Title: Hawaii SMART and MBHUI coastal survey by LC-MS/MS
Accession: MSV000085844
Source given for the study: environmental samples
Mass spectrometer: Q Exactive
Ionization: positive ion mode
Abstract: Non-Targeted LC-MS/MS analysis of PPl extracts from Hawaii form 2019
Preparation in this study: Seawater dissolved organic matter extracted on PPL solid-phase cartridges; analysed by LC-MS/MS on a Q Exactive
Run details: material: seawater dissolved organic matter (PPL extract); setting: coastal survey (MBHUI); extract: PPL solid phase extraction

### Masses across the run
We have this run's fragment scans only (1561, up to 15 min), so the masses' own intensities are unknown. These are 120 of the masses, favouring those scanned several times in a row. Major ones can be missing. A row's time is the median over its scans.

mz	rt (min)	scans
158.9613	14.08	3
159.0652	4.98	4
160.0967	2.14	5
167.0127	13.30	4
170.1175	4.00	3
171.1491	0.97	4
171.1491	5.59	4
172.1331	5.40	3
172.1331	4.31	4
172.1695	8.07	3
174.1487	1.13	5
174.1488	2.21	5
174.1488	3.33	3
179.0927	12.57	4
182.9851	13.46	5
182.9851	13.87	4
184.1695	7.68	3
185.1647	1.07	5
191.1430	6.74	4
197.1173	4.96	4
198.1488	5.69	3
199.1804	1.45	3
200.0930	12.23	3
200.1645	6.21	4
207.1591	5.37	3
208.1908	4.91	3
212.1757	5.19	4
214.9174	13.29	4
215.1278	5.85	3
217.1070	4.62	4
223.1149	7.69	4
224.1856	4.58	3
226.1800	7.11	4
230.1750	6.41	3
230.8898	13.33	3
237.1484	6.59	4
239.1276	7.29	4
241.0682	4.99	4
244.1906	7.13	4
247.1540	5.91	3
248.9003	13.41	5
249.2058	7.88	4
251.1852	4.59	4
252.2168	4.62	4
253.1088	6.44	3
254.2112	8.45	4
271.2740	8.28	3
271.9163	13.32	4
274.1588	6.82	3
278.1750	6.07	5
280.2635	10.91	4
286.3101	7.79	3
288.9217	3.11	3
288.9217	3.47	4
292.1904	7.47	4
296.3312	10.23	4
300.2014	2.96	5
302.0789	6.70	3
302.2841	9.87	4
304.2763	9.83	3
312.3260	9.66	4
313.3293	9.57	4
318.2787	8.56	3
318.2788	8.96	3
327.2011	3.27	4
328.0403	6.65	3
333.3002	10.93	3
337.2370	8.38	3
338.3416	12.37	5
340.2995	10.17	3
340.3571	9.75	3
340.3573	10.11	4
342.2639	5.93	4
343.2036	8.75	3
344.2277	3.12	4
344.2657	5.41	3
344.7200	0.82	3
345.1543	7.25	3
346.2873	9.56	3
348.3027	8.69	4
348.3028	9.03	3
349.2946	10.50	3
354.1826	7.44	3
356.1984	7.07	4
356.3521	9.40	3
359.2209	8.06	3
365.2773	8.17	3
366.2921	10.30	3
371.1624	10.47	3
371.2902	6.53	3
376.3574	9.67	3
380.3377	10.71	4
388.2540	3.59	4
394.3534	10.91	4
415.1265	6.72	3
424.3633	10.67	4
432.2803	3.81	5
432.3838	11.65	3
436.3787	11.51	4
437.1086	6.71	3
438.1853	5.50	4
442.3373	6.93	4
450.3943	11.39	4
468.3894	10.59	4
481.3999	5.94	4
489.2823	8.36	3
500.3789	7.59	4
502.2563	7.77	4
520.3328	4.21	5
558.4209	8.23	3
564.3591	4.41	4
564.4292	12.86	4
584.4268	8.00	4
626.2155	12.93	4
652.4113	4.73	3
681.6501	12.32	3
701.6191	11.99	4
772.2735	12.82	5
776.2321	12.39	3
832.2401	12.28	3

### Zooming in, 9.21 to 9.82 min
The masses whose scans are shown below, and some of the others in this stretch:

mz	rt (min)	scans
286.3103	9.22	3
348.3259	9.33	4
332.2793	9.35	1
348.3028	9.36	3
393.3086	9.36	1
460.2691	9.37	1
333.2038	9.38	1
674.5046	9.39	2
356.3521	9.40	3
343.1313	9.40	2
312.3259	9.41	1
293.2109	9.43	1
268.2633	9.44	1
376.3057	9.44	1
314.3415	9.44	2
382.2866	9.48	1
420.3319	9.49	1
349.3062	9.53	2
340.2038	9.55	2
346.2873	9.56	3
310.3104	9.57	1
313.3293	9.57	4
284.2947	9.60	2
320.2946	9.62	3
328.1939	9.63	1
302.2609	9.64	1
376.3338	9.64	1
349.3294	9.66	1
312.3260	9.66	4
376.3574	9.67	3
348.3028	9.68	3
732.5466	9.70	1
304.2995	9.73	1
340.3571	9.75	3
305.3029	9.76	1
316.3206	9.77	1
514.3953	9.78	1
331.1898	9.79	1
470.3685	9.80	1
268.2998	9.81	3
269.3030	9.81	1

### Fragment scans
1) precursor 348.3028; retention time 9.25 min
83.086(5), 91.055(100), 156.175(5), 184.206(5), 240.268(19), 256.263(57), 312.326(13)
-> By mass alone: 91.055 C7H7+, 83.086 C6H11+. Commonly read as 91.055 (benzyl or tropylium), though other structures fit. No confident formula. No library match.

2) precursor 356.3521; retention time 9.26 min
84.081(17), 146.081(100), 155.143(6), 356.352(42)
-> Ion formula probably C22H46NO2+. This scan alone may not settle the call. Much of the strong signal is not assigned to this ion.

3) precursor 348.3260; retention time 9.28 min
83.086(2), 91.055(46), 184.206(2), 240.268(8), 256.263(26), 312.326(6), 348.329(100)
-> Formula candidates: C23H42NO+ 0.92. Top candidate: [M+H]+ of C23H41NO. If C23H42NO+: assigned product ions: 256.263 C16H34NO+, 240.268 C16H34N+, 184.206 C12H26N+, 91.055 C7H7+, 83.086 C6H11+. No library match.

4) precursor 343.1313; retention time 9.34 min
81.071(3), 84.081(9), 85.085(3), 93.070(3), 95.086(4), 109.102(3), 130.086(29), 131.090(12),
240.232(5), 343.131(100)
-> By mass alone: 130.086 C6H12NO2+, 109.102 C8H13+, 95.086 C7H11+, 93.070 C7H9+, 84.081 C5H10N+, 81.071 C6H9+. Commonly read as 84.081 (lysine or pipecolate immonium), though other structures fit. No confident formula. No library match.

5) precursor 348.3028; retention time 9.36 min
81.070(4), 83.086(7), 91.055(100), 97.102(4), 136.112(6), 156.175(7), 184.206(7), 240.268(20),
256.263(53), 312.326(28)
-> Precursor loses HCl to 312.326. By mass alone: 156.175 C10H22N+, 136.112 C9H14N+, 91.055 C7H7+, 83.086 C6H11+. Commonly read as 91.055 (benzyl or tropylium), though other structures fit. No confident formula. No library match.

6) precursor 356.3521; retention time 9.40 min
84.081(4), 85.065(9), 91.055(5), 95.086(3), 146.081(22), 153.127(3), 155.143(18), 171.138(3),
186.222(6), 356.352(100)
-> Ion formula probably C22H46NO2+.
Assigned peaks: 84.081 C5H10N+; 85.065 C5H9O+; 91.055 C7H7+; 95.086 C7H11+; 153.127 C10H17O+; 155.143 C10H19O+; 171.138 C10H19O2+; 186.222 C12H28N+; 356.352 precursor

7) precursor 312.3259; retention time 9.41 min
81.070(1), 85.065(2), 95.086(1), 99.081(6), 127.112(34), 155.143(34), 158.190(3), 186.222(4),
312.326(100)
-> The ion is C20H42NO+.
Assigned peaks: 81.070 C6H9+; 85.065 C5H9O+; 95.086 C7H11+; 99.081 C6H11O+; 127.112 C8H15O+; 155.143 C10H19O+; 158.190 C10H24N+; 186.222 C12H28N+; 312.326 precursor

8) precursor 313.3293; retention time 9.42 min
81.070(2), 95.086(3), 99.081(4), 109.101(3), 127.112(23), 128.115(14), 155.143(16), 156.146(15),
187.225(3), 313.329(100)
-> The ion is C20H42NO+. What was isolated is the M+1 isotope of that ion.

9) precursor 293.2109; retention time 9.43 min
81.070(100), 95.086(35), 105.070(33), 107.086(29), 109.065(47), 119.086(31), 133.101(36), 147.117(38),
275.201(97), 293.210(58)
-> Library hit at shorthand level: FA 18:2;O3 | C18H32O5 | [M+H-2H2O]+. Belongs to fatty acid.
Assigned peaks: 81.070 C6H9+; 95.086 C7H11+; 105.070 C8H9+; 107.086 C8H11+; 109.065 C7H9O+; 119.086 C9H11+; 133.101 C10H13+; 147.117 C11H15+; 275.201 C18H27O2+ (H2O lost); 293.210 precursor

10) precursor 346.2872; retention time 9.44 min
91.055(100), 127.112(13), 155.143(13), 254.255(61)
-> By mass alone: 155.143 C10H19O+, 127.112 C8H15O+, 91.055 C7H7+. Commonly read as 91.055 (benzyl or tropylium), though other structures fit. No confident formula. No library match.

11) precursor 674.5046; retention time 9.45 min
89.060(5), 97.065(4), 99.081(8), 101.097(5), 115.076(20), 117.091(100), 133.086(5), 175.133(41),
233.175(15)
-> [M+NH4]+ of C33H68O12, probably PPG (11), CC(O)COC(C)COC(C)COC(C)COC(C)COC(C)COC(C)COC(C)COC(C)COC(C)COC(C)CO. Class: Organooxygen compounds.
Assigned peaks: 89.060 C4H9O2+; 97.065 C6H9O+; 99.081 C6H11O+; 101.097 C6H13O+; 115.076 C6H11O2+; 117.091 C6H13O2+; 133.086 C6H13O3+; 175.133 C9H19O3+; 233.175 C12H25O4+
Ranked candidates for C33H68O12 [M+NH4]+: PPG (11), CC(O)COC(C)COC(C)COC(C)COC(C)COC(C)COC(C)COC(C)COC(C)COC(C)COC(C)CO: 0.71; none of these: 0.29

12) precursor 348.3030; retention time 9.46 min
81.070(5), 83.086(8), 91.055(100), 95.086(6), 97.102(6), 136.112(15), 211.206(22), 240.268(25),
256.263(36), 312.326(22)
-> By mass alone: 136.112 C9H14N+, 97.102 C7H13+, 95.086 C7H11+, 91.055 C7H7+, 83.086 C6H11+, 81.070 C6H9+. Commonly read as 91.055 (benzyl or tropylium), though other structures fit. No confident formula. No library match.

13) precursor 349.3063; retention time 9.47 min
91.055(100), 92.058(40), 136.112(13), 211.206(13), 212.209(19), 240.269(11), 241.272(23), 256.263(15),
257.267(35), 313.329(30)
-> Ion formula probably C18H41N2O4+. Another ion of the same compound would help confirm this.
Assigned peaks: 91.055 C7H7+; 136.112 C9H14N+; 240.269 C16H34N+; 256.263 C16H34NO+ (C2H7NO3 lost)

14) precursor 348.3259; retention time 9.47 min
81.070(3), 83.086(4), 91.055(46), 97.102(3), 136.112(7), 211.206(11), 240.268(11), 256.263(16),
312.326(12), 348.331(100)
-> Formula candidates: C23H42NO+ 0.71. Top candidate: [M+H]+ of C23H41NO. If C23H42NO+: peaks explained: 256.263 C16H34NO+, 240.268 C16H34N+, 211.206 C14H27O+, 136.112 C9H14N+, 97.102 C7H13+, 91.055 C7H7+, 83.086 C6H11+, 81.070 C6H9+. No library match.

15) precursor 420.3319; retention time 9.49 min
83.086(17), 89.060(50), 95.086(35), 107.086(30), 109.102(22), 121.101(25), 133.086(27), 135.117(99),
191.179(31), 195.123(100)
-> Likely formula C22H42O6 ([M+NH4]+, ion C22H46NO6+).
Assigned peaks: 83.086 C6H11+; 95.086 C7H11+; 107.086 C8H11+; 109.102 C8H13+; 121.101 C9H13+; 135.117 C10H15+; 191.179 C14H23+; 195.123 C8H19O5+

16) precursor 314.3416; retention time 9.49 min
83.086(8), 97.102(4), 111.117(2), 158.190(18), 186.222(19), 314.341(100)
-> The ion is C20H44NO+.
Assigned peaks: 83.086 C6H11+; 97.102 C7H13+; 111.117 C8H15+; 158.190 C10H24N+; 186.222 C12H28N+; 314.341 precursor

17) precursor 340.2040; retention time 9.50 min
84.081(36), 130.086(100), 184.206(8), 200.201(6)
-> Ion formula probably C19H31ClNO2+.
Assigned peaks: 84.081 C5H10N+; 130.086 C6H12NO2+; 184.206 C12H26N+; 200.201 C12H26NO+
Ranked candidates for C19H30ClNO2 [M+H]+: Makalika ester, C=C(CC=CC=CCl)CC(OC(=O)C1CCCN1C)C(C)(C)C: 0.43; none of these: 0.57

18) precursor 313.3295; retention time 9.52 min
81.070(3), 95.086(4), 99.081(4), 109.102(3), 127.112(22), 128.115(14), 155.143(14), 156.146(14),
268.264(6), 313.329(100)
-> The ion is C20H42NO+. What was isolated is the M+1 isotope of that ion.

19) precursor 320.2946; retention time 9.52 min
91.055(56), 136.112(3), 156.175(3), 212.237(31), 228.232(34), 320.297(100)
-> Likely formula C21H38NO ([M]+, ion C21H38NO+). Class: Benzene and substituted derivatives.
Assigned peaks: 91.055 C7H7+; 136.112 C9H14N+; 156.175 C10H22N+; 212.237 C14H30N+; 228.232 C14H30NO+ (C7H8 lost); 320.297 precursor

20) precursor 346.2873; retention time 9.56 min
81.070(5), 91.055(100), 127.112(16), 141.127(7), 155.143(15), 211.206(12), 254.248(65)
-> By mass alone: 127.112 C8H15O+, 91.055 C7H7+, 81.070 C6H9+. Commonly read as 91.055 (benzyl or tropylium), though other structures fit. No confident formula. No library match.

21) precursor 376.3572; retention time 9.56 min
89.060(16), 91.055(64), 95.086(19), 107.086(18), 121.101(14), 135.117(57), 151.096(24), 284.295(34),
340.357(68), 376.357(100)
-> Likely formula C25H46NO ([M]+, ion C25H46NO+). Class: Benzene and substituted derivatives.
Assigned peaks: 91.055 C7H7+; 95.086 C7H11+; 107.086 C8H11+; 121.101 C9H13+; 135.117 C10H15+; 376.357 precursor

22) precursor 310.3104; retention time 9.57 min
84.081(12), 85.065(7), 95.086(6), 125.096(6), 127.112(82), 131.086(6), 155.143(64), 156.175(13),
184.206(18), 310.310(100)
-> Ion formula probably C20H40NO+.
Assigned peaks: 84.081 C5H10N+; 85.065 C5H9O+; 95.086 C7H11+; 125.096 C8H13O+; 127.112 C8H15O+; 155.143 C10H19O+; 156.175 C10H22N+; 184.206 C12H26N+; 310.310 precursor

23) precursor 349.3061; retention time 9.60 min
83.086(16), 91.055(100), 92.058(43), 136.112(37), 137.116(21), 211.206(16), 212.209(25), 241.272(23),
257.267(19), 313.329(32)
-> Precursor loses HCl to 313.329. By mass alone: 136.112 C9H14N+, 91.055 C7H7+, 83.086 C6H11+. Commonly read as 91.055 (benzyl or tropylium), though other structures fit. Formula candidates: C18H41N2O4+ 0.31. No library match.

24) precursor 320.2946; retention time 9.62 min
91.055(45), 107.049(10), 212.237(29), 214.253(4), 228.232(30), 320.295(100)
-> Likely formula C21H38NO ([M]+, ion C21H38NO+). Class: Benzene and substituted derivatives.
Assigned peaks: 91.055 C7H7+; 107.049 C7H7O+; 212.237 C14H30N+; 214.253 C14H32N+; 228.232 C14H30NO+ (C7H8 lost); 320.295 precursor

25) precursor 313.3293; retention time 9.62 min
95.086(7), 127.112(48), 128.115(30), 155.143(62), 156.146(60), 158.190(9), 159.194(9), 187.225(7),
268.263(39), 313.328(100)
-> The ion is C20H42NO+. What was isolated is the M+1 isotope of that ion.

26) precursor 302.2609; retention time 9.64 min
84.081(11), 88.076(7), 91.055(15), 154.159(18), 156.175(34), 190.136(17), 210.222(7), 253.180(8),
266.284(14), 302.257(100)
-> Precursor loses HCl to 266.284. By mass alone: 156.175 C10H22N+, 154.159 C10H20N+, 91.055 C7H7+, 88.076 C4H10NO+, 84.081 C5H10N+. Commonly read as 91.055 (benzyl or tropylium), 84.081 (lysine or pipecolate immonium), though other structures fit. No confident formula. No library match.

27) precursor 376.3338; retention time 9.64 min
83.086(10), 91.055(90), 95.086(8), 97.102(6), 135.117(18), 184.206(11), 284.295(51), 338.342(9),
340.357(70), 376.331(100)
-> Precursor loses HCl to 340.357. By mass alone: 135.117 C10H15+, 97.102 C7H13+, 95.086 C7H11+, 91.055 C7H7+, 83.086 C6H11+. Commonly read as 91.055 (benzyl or tropylium), though other structures fit. No confident formula. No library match.

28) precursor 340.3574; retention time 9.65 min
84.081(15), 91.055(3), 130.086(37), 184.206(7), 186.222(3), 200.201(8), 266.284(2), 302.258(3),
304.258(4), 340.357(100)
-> Ion formula probably C22H46NO+. This scan alone may not settle the call.

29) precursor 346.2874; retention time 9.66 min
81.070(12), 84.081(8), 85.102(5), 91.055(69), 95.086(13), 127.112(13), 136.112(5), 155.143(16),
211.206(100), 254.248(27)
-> By mass alone: 136.112 C9H14N+, 127.112 C8H15O+, 95.086 C7H11+, 91.055 C7H7+, 85.102 C6H13+, 84.081 C5H10N+, 81.070 C6H9+. Commonly read as 91.055 (benzyl or tropylium), though other structures fit. No confident formula. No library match.

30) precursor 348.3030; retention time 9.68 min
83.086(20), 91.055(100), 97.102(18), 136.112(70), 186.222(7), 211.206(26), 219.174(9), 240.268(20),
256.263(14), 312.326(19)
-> By mass alone: 136.112 C9H14N+, 97.102 C7H13+, 91.055 C7H7+, 83.086 C6H11+. Commonly read as 91.055 (benzyl or tropylium), though other structures fit. No confident formula. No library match.

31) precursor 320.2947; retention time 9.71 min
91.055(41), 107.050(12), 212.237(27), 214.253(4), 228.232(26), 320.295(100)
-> Likely formula C21H38NO ([M]+, ion C21H38NO+). Class: Benzene and substituted derivatives.
Assigned peaks: 91.055 C7H7+; 107.050 C7H7O+; 212.237 C14H30N+; 214.253 C14H32N+; 228.232 C14H30NO+ (C7H8 lost); 320.295 precursor

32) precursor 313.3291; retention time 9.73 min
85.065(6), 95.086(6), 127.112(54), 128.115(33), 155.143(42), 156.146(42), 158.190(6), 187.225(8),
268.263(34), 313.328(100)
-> The ion is C20H42NO+. What was isolated is the M+1 isotope of that ion.

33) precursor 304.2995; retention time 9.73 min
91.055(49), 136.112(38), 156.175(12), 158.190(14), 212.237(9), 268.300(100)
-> The ion is C21H38N+.
Assigned peaks: 91.055 C7H7+; 136.112 C9H14N+; 156.175 C10H22N+; 158.190 C10H24N+; 212.237 C14H30N+ (C7H8 lost)

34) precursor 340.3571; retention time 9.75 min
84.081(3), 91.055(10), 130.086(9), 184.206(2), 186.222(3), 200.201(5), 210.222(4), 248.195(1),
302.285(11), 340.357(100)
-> Likely formula C22H46NO ([M]+, ion C22H46NO+).

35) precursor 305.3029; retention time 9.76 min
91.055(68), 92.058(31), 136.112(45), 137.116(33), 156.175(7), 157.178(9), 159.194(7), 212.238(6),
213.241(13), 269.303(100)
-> The ion is C21H38N+. What was isolated is the M+1 isotope of that ion.

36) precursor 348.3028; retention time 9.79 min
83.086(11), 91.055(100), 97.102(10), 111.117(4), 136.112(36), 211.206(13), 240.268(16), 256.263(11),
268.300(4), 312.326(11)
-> Precursor loses HCl to 312.326. By mass alone: 136.112 C9H14N+, 97.102 C7H13+, 91.055 C7H7+, 83.086 C6H11+. Commonly read as 91.055 (benzyl or tropylium), though other structures fit. No confident formula. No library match.

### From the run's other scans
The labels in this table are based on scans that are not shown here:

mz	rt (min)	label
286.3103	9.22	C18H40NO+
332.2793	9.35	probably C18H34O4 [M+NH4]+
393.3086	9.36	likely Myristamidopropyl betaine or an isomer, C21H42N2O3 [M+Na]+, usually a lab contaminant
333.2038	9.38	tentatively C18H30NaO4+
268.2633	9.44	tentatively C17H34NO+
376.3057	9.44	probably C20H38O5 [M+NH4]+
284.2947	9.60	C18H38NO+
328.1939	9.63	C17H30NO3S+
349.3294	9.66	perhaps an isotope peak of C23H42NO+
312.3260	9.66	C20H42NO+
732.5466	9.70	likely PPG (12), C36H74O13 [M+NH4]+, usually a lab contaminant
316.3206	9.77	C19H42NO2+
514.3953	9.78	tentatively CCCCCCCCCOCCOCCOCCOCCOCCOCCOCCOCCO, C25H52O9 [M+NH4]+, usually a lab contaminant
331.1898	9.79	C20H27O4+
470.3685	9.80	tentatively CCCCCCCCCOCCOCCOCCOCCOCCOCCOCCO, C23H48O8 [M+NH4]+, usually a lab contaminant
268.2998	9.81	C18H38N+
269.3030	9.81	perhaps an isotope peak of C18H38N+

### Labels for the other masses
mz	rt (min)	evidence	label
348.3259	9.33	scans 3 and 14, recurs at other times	unlabelled (perhaps background, or a peak's tail)
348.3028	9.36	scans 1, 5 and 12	unlabelled
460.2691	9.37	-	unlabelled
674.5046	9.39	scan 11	likely PPG (11), C33H68O12 [M+NH4]+, usually a lab contaminant
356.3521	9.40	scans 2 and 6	tentatively C22H46NO2+ (the spectrum may be mixed)
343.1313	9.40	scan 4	unlabelled
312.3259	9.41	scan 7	C20H42NO+
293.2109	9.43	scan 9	putatively FA 18:2;O3, C18H32O5 [M+H-2H2O]+
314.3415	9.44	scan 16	C20H44NO+
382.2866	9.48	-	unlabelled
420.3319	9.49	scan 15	probably C22H42O6 [M+NH4]+
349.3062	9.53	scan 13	tentatively C18H41N2O4+
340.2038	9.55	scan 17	tentatively C19H31ClNO2+
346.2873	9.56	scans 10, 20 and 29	unlabelled
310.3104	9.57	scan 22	tentatively C20H40NO+
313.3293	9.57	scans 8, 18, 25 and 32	perhaps an isotope peak of C20H42NO+
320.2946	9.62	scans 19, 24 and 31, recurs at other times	probably C21H38NO [M]+ (perhaps background, or a peak's tail)
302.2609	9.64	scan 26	unlabelled
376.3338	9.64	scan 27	unlabelled
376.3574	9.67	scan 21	probably C25H46NO [M]+
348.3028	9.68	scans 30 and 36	unlabelled
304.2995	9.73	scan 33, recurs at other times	C21H38N+ (perhaps background, or a peak's tail)
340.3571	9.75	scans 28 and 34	probably C22H46NO [M]+
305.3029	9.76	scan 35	perhaps an isotope peak of C21H38N+